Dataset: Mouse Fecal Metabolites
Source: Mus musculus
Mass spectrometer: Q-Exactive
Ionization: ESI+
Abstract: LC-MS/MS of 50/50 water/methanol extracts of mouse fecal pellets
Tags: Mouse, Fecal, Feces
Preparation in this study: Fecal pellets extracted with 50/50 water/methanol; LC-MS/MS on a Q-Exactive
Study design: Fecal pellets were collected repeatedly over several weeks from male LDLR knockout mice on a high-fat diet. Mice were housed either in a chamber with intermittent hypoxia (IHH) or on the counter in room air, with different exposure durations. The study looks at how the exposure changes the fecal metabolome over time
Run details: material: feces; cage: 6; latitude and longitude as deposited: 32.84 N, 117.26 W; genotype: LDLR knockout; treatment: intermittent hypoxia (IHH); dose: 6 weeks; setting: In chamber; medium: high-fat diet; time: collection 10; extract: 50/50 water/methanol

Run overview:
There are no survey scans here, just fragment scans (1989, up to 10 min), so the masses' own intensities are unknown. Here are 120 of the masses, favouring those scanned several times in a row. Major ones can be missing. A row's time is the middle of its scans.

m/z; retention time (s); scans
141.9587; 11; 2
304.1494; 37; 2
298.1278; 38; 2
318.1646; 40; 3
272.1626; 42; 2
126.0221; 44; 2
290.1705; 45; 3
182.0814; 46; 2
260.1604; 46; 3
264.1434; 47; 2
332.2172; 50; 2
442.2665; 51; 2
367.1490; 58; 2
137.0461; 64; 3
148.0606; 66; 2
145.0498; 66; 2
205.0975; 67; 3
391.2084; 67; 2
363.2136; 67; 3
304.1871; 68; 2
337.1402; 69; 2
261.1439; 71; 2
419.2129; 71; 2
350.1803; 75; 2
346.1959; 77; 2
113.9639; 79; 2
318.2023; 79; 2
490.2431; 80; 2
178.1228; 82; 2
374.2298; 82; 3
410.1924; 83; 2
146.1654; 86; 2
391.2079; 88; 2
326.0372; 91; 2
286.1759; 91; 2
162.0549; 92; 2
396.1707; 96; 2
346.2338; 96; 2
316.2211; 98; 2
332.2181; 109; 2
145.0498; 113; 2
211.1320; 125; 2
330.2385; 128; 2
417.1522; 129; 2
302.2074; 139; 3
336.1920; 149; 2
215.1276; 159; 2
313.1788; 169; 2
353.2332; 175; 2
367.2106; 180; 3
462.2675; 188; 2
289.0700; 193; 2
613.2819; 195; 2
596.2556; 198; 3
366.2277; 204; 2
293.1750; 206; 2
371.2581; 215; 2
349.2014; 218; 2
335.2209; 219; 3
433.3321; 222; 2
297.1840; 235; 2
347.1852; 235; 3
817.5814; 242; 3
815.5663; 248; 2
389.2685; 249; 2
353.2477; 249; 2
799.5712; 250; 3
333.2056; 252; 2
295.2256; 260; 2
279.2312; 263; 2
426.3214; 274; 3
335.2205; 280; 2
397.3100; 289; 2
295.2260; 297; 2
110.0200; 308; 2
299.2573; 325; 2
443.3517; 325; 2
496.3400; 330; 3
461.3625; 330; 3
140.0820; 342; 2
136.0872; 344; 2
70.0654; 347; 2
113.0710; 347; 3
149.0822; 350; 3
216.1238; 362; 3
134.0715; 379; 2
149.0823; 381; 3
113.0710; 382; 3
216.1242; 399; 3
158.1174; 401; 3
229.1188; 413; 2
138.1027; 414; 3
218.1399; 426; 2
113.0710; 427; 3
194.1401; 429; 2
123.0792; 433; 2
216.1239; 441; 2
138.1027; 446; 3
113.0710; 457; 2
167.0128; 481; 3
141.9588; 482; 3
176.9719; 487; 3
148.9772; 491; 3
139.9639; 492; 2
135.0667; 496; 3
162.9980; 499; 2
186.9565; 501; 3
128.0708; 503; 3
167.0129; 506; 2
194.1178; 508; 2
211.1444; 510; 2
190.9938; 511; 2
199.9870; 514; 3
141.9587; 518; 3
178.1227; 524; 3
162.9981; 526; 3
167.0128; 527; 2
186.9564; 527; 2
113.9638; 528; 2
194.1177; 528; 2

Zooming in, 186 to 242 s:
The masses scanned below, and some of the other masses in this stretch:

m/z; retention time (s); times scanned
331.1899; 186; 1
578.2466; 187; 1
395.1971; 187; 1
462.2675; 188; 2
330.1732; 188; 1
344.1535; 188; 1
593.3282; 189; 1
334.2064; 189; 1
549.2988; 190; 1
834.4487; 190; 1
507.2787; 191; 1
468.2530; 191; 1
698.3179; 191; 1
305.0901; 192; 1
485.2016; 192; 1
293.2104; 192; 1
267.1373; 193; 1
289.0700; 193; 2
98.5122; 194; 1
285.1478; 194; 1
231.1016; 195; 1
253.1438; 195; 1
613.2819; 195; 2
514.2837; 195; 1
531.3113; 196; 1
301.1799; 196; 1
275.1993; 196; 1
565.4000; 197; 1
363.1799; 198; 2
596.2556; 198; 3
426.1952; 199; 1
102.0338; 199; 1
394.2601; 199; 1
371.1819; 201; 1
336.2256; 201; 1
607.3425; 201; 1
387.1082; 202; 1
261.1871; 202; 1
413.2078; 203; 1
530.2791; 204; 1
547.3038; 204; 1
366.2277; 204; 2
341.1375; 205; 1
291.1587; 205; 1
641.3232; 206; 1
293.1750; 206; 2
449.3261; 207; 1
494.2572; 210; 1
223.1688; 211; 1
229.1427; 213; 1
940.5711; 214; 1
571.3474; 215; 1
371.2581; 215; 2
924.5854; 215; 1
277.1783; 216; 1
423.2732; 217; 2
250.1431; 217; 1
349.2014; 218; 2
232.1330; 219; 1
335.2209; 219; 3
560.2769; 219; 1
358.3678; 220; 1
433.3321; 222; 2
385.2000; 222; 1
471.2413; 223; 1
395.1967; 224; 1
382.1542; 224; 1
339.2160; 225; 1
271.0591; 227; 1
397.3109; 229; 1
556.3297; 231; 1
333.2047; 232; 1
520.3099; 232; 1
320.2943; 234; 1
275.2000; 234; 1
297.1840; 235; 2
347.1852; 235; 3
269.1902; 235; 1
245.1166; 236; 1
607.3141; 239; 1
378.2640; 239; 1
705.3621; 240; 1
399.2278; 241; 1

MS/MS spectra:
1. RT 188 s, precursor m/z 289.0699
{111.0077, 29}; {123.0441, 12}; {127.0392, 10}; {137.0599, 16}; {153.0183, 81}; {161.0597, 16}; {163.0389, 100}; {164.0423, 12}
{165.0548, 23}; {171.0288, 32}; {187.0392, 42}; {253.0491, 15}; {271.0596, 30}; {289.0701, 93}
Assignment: Level 3: C15H12O6 | [M+H]+ | 3-(3,4-Dihydroxyphenyl)-1-(2,4,6-trihydroxyphenyl)prop-2-en-1-one or isomer | O=C(C=Cc1ccc(O)c(O)c1)c1c(O)cc(O)cc1O The isomer Eriodictyol (O=C1CC(c2ccc(O)c(O)c2)Oc2cc(O)cc(O)c21) fits about as well. Compound class: Phenylpropanoids and polyketides > Linear 1,3-diarylpropanoids.
Assigned peaks: 111.0077 C5H3O3+; 123.0441 C7H7O2+; 127.0392 C6H7O3+; 137.0599 C8H9O2+; 153.0183 C7H5O4+; 161.0597 C10H9O2+; 163.0389 C9H7O3+; 165.0548 C9H9O3+; 171.0288 C7H7O5+; 187.0392 C11H7O3+; 253.0491 C15H9O4+ loss of 2 H2O; 271.0596 C15H11O5+ loss of H2O; 289.0701 C15H13O6+ precursor

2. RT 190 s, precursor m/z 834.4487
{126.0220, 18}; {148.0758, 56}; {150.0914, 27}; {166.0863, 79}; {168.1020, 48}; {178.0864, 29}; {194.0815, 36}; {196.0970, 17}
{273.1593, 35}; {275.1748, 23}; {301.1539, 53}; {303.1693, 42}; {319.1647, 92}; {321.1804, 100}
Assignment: Not annotated.

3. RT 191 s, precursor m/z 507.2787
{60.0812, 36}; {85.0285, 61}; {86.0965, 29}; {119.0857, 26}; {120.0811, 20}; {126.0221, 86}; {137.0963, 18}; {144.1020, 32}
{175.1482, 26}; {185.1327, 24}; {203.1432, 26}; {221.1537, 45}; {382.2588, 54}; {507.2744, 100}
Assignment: Ion C23H43N2O8S+, likely [M+H]+ of C23H42N2O8S; structure open. Estimated probability 0.77.
Structure candidates for C23H42N2O8S [M+H]+, most likely first: C[N+](C)(C)CC(CC(=O)[O-])OC(=O)CCCCCCCC=CCCCC(=O)NCCS(=O)(=O)O (in silico) (0.11); something else (0.89)
Assigned peaks: 60.0812 C3H10N+; 85.0285 C4H5O2+; 86.0965 C5H12N+; 119.0857 C9H11+; 120.0811 C8H10N+; 126.0221 C2H8NO3S+; 137.0963 C9H13O+; 144.1020 C7H14NO2+; 175.1482 C13H19+; 185.1327 C14H17+; 203.1432 C14H19O+; 221.1537 C14H21O2+; 382.2588 C21H36NO5+; 507.2744 C23H43N2O8S+ precursor

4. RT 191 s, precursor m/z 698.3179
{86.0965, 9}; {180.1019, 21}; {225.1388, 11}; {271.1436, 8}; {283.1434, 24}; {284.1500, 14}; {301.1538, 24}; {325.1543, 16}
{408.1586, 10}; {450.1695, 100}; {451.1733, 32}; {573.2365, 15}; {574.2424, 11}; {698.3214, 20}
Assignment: Ion C35H48N5O8S+, likely [M+H]+ of C35H47N5O8S; structure open. Estimated probability 0.85.
Assigned peaks: 86.0965 C5H12N+; 180.1019 C10H14NO2+; 573.2365 C28H37N4O7S+; 574.2424 C33H36NO8+; 698.3214 C35H48N5O8S+ precursor

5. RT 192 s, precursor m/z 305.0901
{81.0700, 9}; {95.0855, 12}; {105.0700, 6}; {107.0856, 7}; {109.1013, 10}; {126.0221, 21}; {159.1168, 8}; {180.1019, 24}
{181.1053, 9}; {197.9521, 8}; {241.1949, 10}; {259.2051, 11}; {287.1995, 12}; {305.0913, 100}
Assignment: Small ions: 109.1013 C8H13+, 107.0856 C8H11+, 105.0700 C8H9+, 95.0855 C7H11+, 81.0700 C6H9+. Tentative formulas, best first: C11H18N2O6P+ 0.33.

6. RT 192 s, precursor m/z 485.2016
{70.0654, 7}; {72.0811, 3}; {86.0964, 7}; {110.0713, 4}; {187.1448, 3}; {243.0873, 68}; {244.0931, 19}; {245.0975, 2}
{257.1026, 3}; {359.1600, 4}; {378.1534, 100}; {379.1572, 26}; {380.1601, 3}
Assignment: Small ions: 86.0964 C5H12N+, 70.0654 C4H8N+.

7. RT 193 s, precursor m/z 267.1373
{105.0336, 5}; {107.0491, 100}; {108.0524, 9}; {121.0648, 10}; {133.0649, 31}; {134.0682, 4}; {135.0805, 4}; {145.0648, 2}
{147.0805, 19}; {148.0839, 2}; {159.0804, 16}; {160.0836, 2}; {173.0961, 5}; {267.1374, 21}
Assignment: Ion C18H19O2+, likely [M+H]+ of C18H18O2; structure open. Estimated probability 0.79.
Structure candidates for C18H18O2 [M+H]+, most likely first: 4b,5,6,10b,11,12-hexahydrochrysene-2,8-diol, Oc1ccc2c(c1)CCC1c3ccc(O)cc3CCC21 (0.08); Oc1ccc2c(c1)CCC1(C2)Cc2ccc(O)cc2C1 (0.05); Oc1ccc2c(c1)CC1(CC2)Cc2ccc(O)cc2C1 (0.04); something else (0.83)
Assigned peaks: 105.0336 C7H5O+; 107.0491 C7H7O+; 121.0648 C8H9O+; 133.0649 C9H9O+; 147.0805 C10H11O+; 159.0804 C11H11O+; 173.0961 C12H13O+ loss of C6H6O; 267.1374 C18H19O2+ precursor

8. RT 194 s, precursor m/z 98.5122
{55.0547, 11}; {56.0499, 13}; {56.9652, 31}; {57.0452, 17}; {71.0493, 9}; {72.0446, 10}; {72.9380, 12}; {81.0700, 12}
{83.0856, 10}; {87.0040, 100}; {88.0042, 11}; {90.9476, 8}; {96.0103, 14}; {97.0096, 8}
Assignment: No annotation.

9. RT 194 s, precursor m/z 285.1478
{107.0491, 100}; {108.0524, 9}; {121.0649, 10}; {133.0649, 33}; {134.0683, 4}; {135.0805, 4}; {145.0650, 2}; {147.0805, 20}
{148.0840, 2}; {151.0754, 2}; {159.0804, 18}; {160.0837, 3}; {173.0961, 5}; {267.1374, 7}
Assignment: Neutral formula C18H22O4 ([M+H-H2O]+); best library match Enterodiol, SMILES c1(O)cccc(CC(CO)C(CO)Cc2cccc(O)c2)c1. (Lignans, neolignans and related compounds > Dibenzylbutane lignans).
Assigned peaks: 107.0491 C7H7O+ from *Cc1cccc(O)c1; 121.0649 C8H9O+; 133.0649 C9H9O+; 135.0805 C9H11O+; 145.0650 C10H9O+; 147.0805 C10H11O+; 159.0804 C11H11O+; 173.0961 C12H13O+; 267.1374 C18H19O2+ loss of H2O

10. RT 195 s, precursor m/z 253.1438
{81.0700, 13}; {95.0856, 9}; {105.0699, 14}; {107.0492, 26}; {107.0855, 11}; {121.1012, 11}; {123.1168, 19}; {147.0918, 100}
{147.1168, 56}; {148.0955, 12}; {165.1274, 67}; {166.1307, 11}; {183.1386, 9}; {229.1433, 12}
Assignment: Ion formula C14H21O4+; adduct and structure open. Estimated probability 0.99.
Assigned peaks: 81.0700 C6H9+; 95.0856 C7H11+; 105.0699 C8H9+; 107.0492 C7H7O+; 107.0855 C8H11+; 121.1012 C9H13+; 123.1168 C9H15+; 147.1168 C11H15+; 165.1274 C11H17O+ loss of C3H4O3; 183.1386 C11H19O2+ loss of C3H2O2

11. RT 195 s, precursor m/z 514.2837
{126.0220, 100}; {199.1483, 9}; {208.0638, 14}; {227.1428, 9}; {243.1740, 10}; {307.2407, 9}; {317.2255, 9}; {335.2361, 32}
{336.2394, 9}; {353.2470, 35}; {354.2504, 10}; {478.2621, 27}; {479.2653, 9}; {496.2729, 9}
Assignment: [M+H]+ of C26H43NO7S; best candidate, uncertain: 7-oxo-taurodeoxycholate, CC(CCC(=O)NCCS(=O)(=O)O)C1CCC2C3C(=O)CC4CC(O)CCC4(C)C3CC(O)C12C. Estimated probability 0.51. Class: Steroids and steroid derivatives.
Structure candidates for C26H43NO7S [M+H]+, most likely first: 7-oxo-taurodeoxycholate, CC(CCC(=O)NCCS(=O)(=O)O)C1CCC2C3C(=O)CC4CC(O)CCC4(C)C3CC(O)C12C (0.51); something else (0.49)
Assigned peaks: 126.0220 C2H8NO3S+; 199.1483 C15H19+; 208.0638 C7H14NO4S+; 227.1428 C16H19O+; 243.1740 C17H23O+; 307.2407 C23H31+; 317.2255 C24H29+; 335.2361 C24H31O+; 353.2470 C24H33O2+; 478.2621 C26H40NO5S+ loss of 2 H2O; 496.2729 C26H42NO6S+ loss of H2O

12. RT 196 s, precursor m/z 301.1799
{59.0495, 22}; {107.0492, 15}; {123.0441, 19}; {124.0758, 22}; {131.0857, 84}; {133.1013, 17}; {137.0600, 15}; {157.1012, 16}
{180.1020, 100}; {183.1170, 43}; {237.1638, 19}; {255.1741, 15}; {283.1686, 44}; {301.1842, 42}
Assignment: Ion formula C19H25O3+; adduct and structure open. Estimated probability 0.97.
Assigned peaks: 59.0495 C3H7O+; 107.0492 C7H7O+; 123.0441 C7H7O2+; 131.0857 C10H11+; 133.1013 C10H13+; 137.0600 C8H9O2+; 157.1012 C12H13+; 183.1170 C14H15+; 237.1638 C18H21+ loss of CH2O2 + H2O; 255.1741 C18H23O+ loss of CH2O2; 283.1686 C19H23O2+ loss of H2O

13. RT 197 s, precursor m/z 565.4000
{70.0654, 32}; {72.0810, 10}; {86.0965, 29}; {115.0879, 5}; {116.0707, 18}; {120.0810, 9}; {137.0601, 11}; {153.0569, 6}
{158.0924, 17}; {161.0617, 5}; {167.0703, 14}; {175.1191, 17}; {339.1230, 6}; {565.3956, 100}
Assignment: [M+H]+ of C30H52N4O6; a weak lead is Arg-CA, CC(CCC(=O)NC(CCCNC(=N)N)C(=O)O)C1CCC2C3C(O)CC4CC(O)CCC4(C)C3CC(O)C12C or something close to it. Estimated probability 0.60. Class: Steroids and steroid derivatives.
Assigned peaks: 70.0654 C4H8N+; 72.0810 C4H10N+; 86.0965 C5H12N+; 116.0707 C5H10NO2+; 120.0810 C8H10N+; 137.0601 C8H9O2+; 153.0569 C11H7N+•; 158.0924 C6H12N3O2+; 167.0703 C9H11O3+; 175.1191 C6H15N4O2+; 565.3956 C30H53N4O6+ precursor

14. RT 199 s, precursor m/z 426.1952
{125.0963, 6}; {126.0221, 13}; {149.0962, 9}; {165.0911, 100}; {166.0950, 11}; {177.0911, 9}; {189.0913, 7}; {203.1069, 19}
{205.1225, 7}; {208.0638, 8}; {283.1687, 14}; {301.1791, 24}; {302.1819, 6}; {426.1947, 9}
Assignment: Ion C21H32NO6S+, likely [M+H]+ of C21H31NO6S; structure open. Estimated probability 0.83.
Assigned peaks: 125.0963 C8H13O+; 126.0221 C2H8NO3S+; 149.0962 C10H13O+; 165.0911 C10H13O2+; 177.0911 C11H13O2+; 189.0913 C12H13O2+; 203.1069 C13H15O2+; 205.1225 C13H17O2+; 208.0638 C7H14NO4S+; 283.1687 C19H23O2+; 301.1791 C19H25O3+; 426.1947 C21H32NO6S+ precursor

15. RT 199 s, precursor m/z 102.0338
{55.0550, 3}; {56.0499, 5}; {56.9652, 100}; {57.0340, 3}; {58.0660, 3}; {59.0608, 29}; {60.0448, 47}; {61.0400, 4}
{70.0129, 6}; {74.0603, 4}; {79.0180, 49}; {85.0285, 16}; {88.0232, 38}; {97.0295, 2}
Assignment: No confident match or formula.

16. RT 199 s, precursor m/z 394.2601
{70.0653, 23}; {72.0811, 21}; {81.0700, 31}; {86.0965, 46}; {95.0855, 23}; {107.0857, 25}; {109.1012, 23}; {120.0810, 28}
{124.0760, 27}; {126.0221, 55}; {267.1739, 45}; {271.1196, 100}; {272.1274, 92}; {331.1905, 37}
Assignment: Tentative composition C22H36NO5+. This scan alone may not settle the call.

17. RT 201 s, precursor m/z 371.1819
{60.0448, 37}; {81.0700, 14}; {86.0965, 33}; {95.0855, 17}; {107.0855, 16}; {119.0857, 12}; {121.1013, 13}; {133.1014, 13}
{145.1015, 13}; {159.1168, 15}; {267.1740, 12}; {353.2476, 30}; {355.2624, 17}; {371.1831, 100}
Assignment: Small ions: 159.1168 C12H15+, 145.1015 C11H13+, 133.1014 C10H13+, 121.1013 C9H13+, 119.0857 C9H11+, 107.0855 C8H11+, 95.0855 C7H11+, 86.0965 C5H12N+, 81.0700 C6H9+, 60.0448 C2H6NO+. Commonly read as 86.0965 (leucine or isoleucine immonium), though other structures fit.

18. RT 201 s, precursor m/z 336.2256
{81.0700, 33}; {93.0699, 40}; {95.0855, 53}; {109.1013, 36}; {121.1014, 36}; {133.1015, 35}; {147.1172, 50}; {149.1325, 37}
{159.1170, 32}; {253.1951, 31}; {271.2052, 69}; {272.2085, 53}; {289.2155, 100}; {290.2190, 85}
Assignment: Precursor loses CH2O2 to 290.2190, CH2O2 + H2O to 272.2085. Small ions: 149.1325 C11H17+, 133.1015 C10H13+, 121.1014 C9H13+, 109.1013 C8H13+, 95.0855 C7H11+, 93.0699 C7H9+, 81.0700 C6H9+.

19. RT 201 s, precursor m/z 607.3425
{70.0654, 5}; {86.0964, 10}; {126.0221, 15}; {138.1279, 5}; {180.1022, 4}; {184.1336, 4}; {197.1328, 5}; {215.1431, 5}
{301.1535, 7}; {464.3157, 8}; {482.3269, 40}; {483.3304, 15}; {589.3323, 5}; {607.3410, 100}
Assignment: Precursor loses H2O to 589.3323. Small ions: 138.1279 C9H16N+, 86.0964 C5H12N+, 70.0654 C4H8N+. Commonly read as 86.0964 (leucine or isoleucine immonium), though other structures fit. Tentative formulas, best first: C32H51N2O7S+ 0.15.

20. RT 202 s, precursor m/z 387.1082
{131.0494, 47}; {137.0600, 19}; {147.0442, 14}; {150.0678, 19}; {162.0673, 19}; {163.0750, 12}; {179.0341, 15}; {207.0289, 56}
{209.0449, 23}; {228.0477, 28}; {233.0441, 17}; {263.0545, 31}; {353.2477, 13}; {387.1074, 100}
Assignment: No annotation.

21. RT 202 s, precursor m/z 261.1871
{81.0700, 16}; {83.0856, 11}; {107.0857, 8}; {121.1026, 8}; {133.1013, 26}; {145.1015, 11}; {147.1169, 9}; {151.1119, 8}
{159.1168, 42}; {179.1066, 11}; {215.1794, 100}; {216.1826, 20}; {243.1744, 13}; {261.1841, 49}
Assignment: Ion C17H25O2+, likely [M+H]+ of C17H24O2; structure open. Estimated probability 0.71.
Assigned peaks: 81.0700 C6H9+; 83.0856 C6H11+; 107.0857 C8H11+; 133.1013 C10H13+; 145.1015 C11H13+; 147.1169 C11H15+; 151.1119 C10H15O+; 159.1168 C12H15+; 179.1066 C11H15O2+ loss of C6H10; 215.1794 C16H23+ loss of CH2O2; 243.1744 C17H23O+ loss of H2O; 261.1841 C17H25O2+ precursor

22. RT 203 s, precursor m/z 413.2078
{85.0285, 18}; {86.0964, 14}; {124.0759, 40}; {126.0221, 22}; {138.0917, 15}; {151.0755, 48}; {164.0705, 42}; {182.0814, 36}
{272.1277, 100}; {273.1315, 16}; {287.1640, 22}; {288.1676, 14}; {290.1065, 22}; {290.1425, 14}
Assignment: Tentative composition C23H29N2O5+. The call may need more than this one scan. Estimated probability 0.57.
Structure candidates for C23H28N2O5 [M+H]+, most likely first: Reserpiline, COC(=O)C1=COC(C)C2CN3CCc4c([nH]c5cc(OC)c(OC)cc45)C3CC12 (0.32); something else (0.68)
Assigned peaks: 85.0285 C4H5O2+; 86.0964 C5H12N+; 124.0759 C7H10NO+; 138.0917 C8H12NO+; 151.0755 C9H11O2+; 164.0705 C9H10NO2+; 182.0814 C9H12NO3+; 272.1277 C16H18NO3+; 287.1640 C18H23O3+; 290.1425 C19H18N2O+•

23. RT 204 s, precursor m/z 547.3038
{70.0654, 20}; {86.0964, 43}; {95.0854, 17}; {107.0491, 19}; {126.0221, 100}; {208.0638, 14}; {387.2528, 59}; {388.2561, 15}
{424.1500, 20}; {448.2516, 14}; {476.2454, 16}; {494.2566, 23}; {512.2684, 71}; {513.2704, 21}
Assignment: Tentative composition C26H47N2O8S+. Another ion of the same compound would help confirm this. Estimated probability 0.84.
Assigned peaks: 70.0654 C4H8N+; 86.0964 C5H12N+; 95.0854 C7H11+; 107.0491 C7H7O+; 126.0221 C2H8NO3S+; 208.0638 C7H14NO4S+; 387.2528 C24H35O4+; 448.2516 C25H38NO4S+; 476.2454 C26H38NO5S+; 494.2566 C26H40NO6S+ loss of 2 H2O + NH3; 512.2684 C26H42NO7S+ loss of H2O + NH3

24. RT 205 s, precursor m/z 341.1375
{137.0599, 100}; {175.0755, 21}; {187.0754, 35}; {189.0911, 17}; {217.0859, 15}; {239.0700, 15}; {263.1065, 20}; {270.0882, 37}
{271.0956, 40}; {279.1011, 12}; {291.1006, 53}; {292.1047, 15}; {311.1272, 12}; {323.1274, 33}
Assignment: The ion is best explained as C20H21O5+.
Assigned peaks: 137.0599 C8H9O2+; 175.0755 C11H11O2+; 187.0754 C12H11O2+; 189.0911 C12H13O2+; 217.0859 C13H13O3+; 239.0700 C15H11O3+; 263.1065 C18H15O2+ loss of C2H6O3; 270.0882 C16H14O4+•; 271.0956 C16H15O4+ loss of C4H6O; 279.1011 C18H15O3+ loss of C2H6O2; 291.1006 C19H15O3+; 311.1272 C19H19O4+ loss of CH2O; 323.1274 C20H19O4+ loss of H2O

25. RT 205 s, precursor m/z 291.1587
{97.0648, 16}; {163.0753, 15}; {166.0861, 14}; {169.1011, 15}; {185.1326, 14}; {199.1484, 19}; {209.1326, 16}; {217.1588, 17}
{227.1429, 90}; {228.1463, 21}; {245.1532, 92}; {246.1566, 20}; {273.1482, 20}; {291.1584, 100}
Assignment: Ion C17H23O4+, likely [M+H]+ of C17H22O4; structure open. Estimated probability 0.94.
Assigned peaks: 97.0648 C6H9O+; 163.0753 C10H11O2+; 169.1011 C13H13+; 185.1326 C14H17+; 199.1484 C15H19+ loss of C2H4O4; 209.1326 C16H17+; 217.1588 C15H21O+ loss of C2H2O3; 227.1429 C16H19O+ loss of CH2O2 + H2O; 245.1532 C16H21O2+ loss of CH2O2; 273.1482 C17H21O3+ loss of H2O; 291.1584 C17H23O4+ precursor

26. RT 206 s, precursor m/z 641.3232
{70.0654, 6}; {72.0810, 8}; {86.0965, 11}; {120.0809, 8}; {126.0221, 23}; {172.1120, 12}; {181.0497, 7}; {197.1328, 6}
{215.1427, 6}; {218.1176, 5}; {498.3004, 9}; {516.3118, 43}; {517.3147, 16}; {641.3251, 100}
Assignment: Small ions: 172.1120 C12H14N+, 120.0809 C8H10N+, 86.0965 C5H12N+, 72.0810 C4H10N+, 70.0654 C4H8N+. Commonly read as 120.0809 (phenylalanine immonium), 86.0965 (leucine or isoleucine immonium), though other structures fit.

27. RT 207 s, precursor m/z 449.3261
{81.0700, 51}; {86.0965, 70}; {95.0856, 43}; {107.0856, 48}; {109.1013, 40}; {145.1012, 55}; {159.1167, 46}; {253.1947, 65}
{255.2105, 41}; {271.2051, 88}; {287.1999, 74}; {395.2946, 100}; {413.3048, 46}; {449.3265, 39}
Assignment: Precursor loses 2 H2O to 413.3048, 3 H2O to 395.2946. Small ions: 159.1167 C12H15+, 145.1012 C11H13+, 109.1013 C8H13+, 107.0856 C8H11+, 95.0856 C7H11+, 86.0965 C5H12N+, 81.0700 C6H9+. Commonly read as 86.0965 (leucine or isoleucine immonium), though other structures fit.

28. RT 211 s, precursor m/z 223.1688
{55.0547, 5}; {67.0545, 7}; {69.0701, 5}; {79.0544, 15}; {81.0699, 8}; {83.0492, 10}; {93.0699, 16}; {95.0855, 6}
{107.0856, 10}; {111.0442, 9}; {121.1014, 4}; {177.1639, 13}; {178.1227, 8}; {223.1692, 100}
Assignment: Ion C14H23O2+, likely [M+H]+ of C14H22O2; structure open. Estimated probability 0.73.
Assigned peaks: 55.0547 C4H7+; 67.0545 C5H7+; 69.0701 C5H9+; 79.0544 C6H7+; 81.0699 C6H9+; 83.0492 C5H7O+; 93.0699 C7H9+; 95.0855 C7H11+; 107.0856 C8H11+; 111.0442 C6H7O2+; 121.1014 C9H13+; 177.1639 C13H21+ loss of CH2O2; 223.1692 C14H23O2+ precursor

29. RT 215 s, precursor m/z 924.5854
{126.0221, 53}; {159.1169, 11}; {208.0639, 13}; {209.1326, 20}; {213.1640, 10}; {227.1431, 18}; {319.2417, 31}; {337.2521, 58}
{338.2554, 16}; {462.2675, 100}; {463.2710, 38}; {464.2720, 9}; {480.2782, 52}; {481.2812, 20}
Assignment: Small ions: 159.1169 C12H15+.

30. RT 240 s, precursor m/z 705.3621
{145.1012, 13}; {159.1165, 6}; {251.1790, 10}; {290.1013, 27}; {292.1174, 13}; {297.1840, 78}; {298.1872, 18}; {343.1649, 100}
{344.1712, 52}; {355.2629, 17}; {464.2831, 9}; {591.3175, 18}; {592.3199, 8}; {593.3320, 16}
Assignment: Small ions: 159.1165 C12H15+, 145.1012 C11H13+.

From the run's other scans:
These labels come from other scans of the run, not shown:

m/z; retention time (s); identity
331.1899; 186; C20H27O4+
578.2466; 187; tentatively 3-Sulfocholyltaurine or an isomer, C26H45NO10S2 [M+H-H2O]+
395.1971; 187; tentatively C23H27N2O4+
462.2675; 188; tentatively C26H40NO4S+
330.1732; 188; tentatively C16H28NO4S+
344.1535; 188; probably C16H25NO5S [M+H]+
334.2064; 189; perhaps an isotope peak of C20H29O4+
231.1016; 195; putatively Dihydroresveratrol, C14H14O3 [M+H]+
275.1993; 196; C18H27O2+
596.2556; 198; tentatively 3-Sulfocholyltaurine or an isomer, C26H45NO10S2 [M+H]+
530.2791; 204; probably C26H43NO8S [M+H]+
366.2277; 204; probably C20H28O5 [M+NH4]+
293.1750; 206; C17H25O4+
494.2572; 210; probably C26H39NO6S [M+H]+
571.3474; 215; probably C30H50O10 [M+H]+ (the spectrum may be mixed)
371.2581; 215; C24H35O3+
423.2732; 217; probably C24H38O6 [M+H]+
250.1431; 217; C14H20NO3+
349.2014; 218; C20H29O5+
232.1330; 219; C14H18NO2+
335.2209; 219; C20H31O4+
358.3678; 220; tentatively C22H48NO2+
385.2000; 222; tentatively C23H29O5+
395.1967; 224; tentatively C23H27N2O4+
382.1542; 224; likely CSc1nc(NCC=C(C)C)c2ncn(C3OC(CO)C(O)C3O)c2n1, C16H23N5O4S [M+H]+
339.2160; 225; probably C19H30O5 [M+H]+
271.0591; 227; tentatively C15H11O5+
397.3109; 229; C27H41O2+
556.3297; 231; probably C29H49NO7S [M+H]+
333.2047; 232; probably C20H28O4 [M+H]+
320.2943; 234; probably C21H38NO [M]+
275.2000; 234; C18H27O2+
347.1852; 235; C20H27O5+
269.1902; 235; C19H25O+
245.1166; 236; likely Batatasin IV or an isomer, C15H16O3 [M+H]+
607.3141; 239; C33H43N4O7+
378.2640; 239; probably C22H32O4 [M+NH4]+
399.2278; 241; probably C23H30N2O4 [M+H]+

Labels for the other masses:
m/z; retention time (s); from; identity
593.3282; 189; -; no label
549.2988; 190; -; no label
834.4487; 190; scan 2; no label
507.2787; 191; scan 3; probably C23H42N2O8S [M+H]+
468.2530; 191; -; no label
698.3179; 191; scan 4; probably C35H47N5O8S [M+H]+
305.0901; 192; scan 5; no label
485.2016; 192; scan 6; no label
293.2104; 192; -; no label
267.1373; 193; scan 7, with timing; probably [M+H-2H2O]+ of the molecule that gives 285.1478 (putatively Enterodiol)
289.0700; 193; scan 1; tentatively 3-(3,4-Dihydroxyphenyl)-1-(2,4,6-trihydroxyphenyl)prop-2-en-1-one or an isomer, C15H12O6 [M+H]+
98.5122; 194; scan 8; no label
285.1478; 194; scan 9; putatively Enterodiol, C18H22O4 [M+H-H2O]+
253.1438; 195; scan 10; C14H21O4+
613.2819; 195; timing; probably [M+NH4]+ of the molecule that gives 596.2556 (tentatively 3-Sulfocholyltaurine or an isomer)
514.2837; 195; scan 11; tentatively 7-oxo-taurodeoxycholate, C26H43NO7S [M+H]+
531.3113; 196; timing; probably [M+NH4]+ of the molecule that gives 514.2837 (tentatively 7-oxo-taurodeoxycholate)
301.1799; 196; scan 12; C19H25O3+
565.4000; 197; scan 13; tentatively Arg-CA or an isomer, C30H52N4O6 [M+H]+
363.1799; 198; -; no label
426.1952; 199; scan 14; probably C21H31NO6S [M+H]+
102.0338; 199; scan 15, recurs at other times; no label (perhaps background, or a peak's tail)
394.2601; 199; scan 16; tentatively C22H36NO5+
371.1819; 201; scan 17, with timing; probably [M+Na]+ of the molecule that gives 366.2277 (C20H28O5)
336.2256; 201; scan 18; no label
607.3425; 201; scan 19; no label
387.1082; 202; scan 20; no label
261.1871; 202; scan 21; probably C17H24O2 [M+H]+
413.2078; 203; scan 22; tentatively C23H29N2O5+
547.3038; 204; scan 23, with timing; probably [M+NH4]+ of the molecule that gives 530.2791 (C26H43NO8S)
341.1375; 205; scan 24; C20H21O5+
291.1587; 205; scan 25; probably C17H22O4 [M+H]+
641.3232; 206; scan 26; no label
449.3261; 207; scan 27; no label
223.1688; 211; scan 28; probably C14H22O2 [M+H]+
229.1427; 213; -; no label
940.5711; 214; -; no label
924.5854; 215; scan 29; no label
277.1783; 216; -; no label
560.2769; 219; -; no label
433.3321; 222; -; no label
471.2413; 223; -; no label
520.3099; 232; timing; probably [M+H-2H2O]+ of the molecule that gives 556.3297 (C29H49NO7S)
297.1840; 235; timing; probably [M+H-2H2O]+ of the molecule that gives 333.2047 (C20H28O4)
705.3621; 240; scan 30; no label

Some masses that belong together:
- At 194 s, 2 masses probably come from one molecule, putatively Enterodiol (C18H22O4): 285.1478 [M+H-H2O]+ and 267.1373 [M+H-2H2O]+.
- At 195 s, 2 masses probably come from one molecule, tentatively 7-oxo-taurodeoxycholate (C26H43NO7S): 514.2837 [M+H]+ and 531.3113 [M+NH4]+.
- At 198 s, 2 masses probably come from one molecule, tentatively 3-Sulfocholyltaurine or an isomer (C26H45NO10S2): 596.2556 [M+H]+ and 613.2819 [M+NH4]+.
- At 204 s, 2 masses probably come from one molecule, C26H43NO8S: 530.2791 [M+H]+ and 547.3038 [M+NH4]+.
- At 204 s, 2 masses probably come from one molecule, C20H28O5: 366.2277 [M+NH4]+ and 371.1819 [M+Na]+.
- At 231 s, 2 masses probably come from one molecule, C29H49NO7S: 556.3297 [M+H]+ and 520.3099 [M+H-2H2O]+.
- At 232 s, 2 masses probably come from one molecule, C20H28O4: 333.2047 [M+H]+ and 297.1840 [M+H-2H2O]+.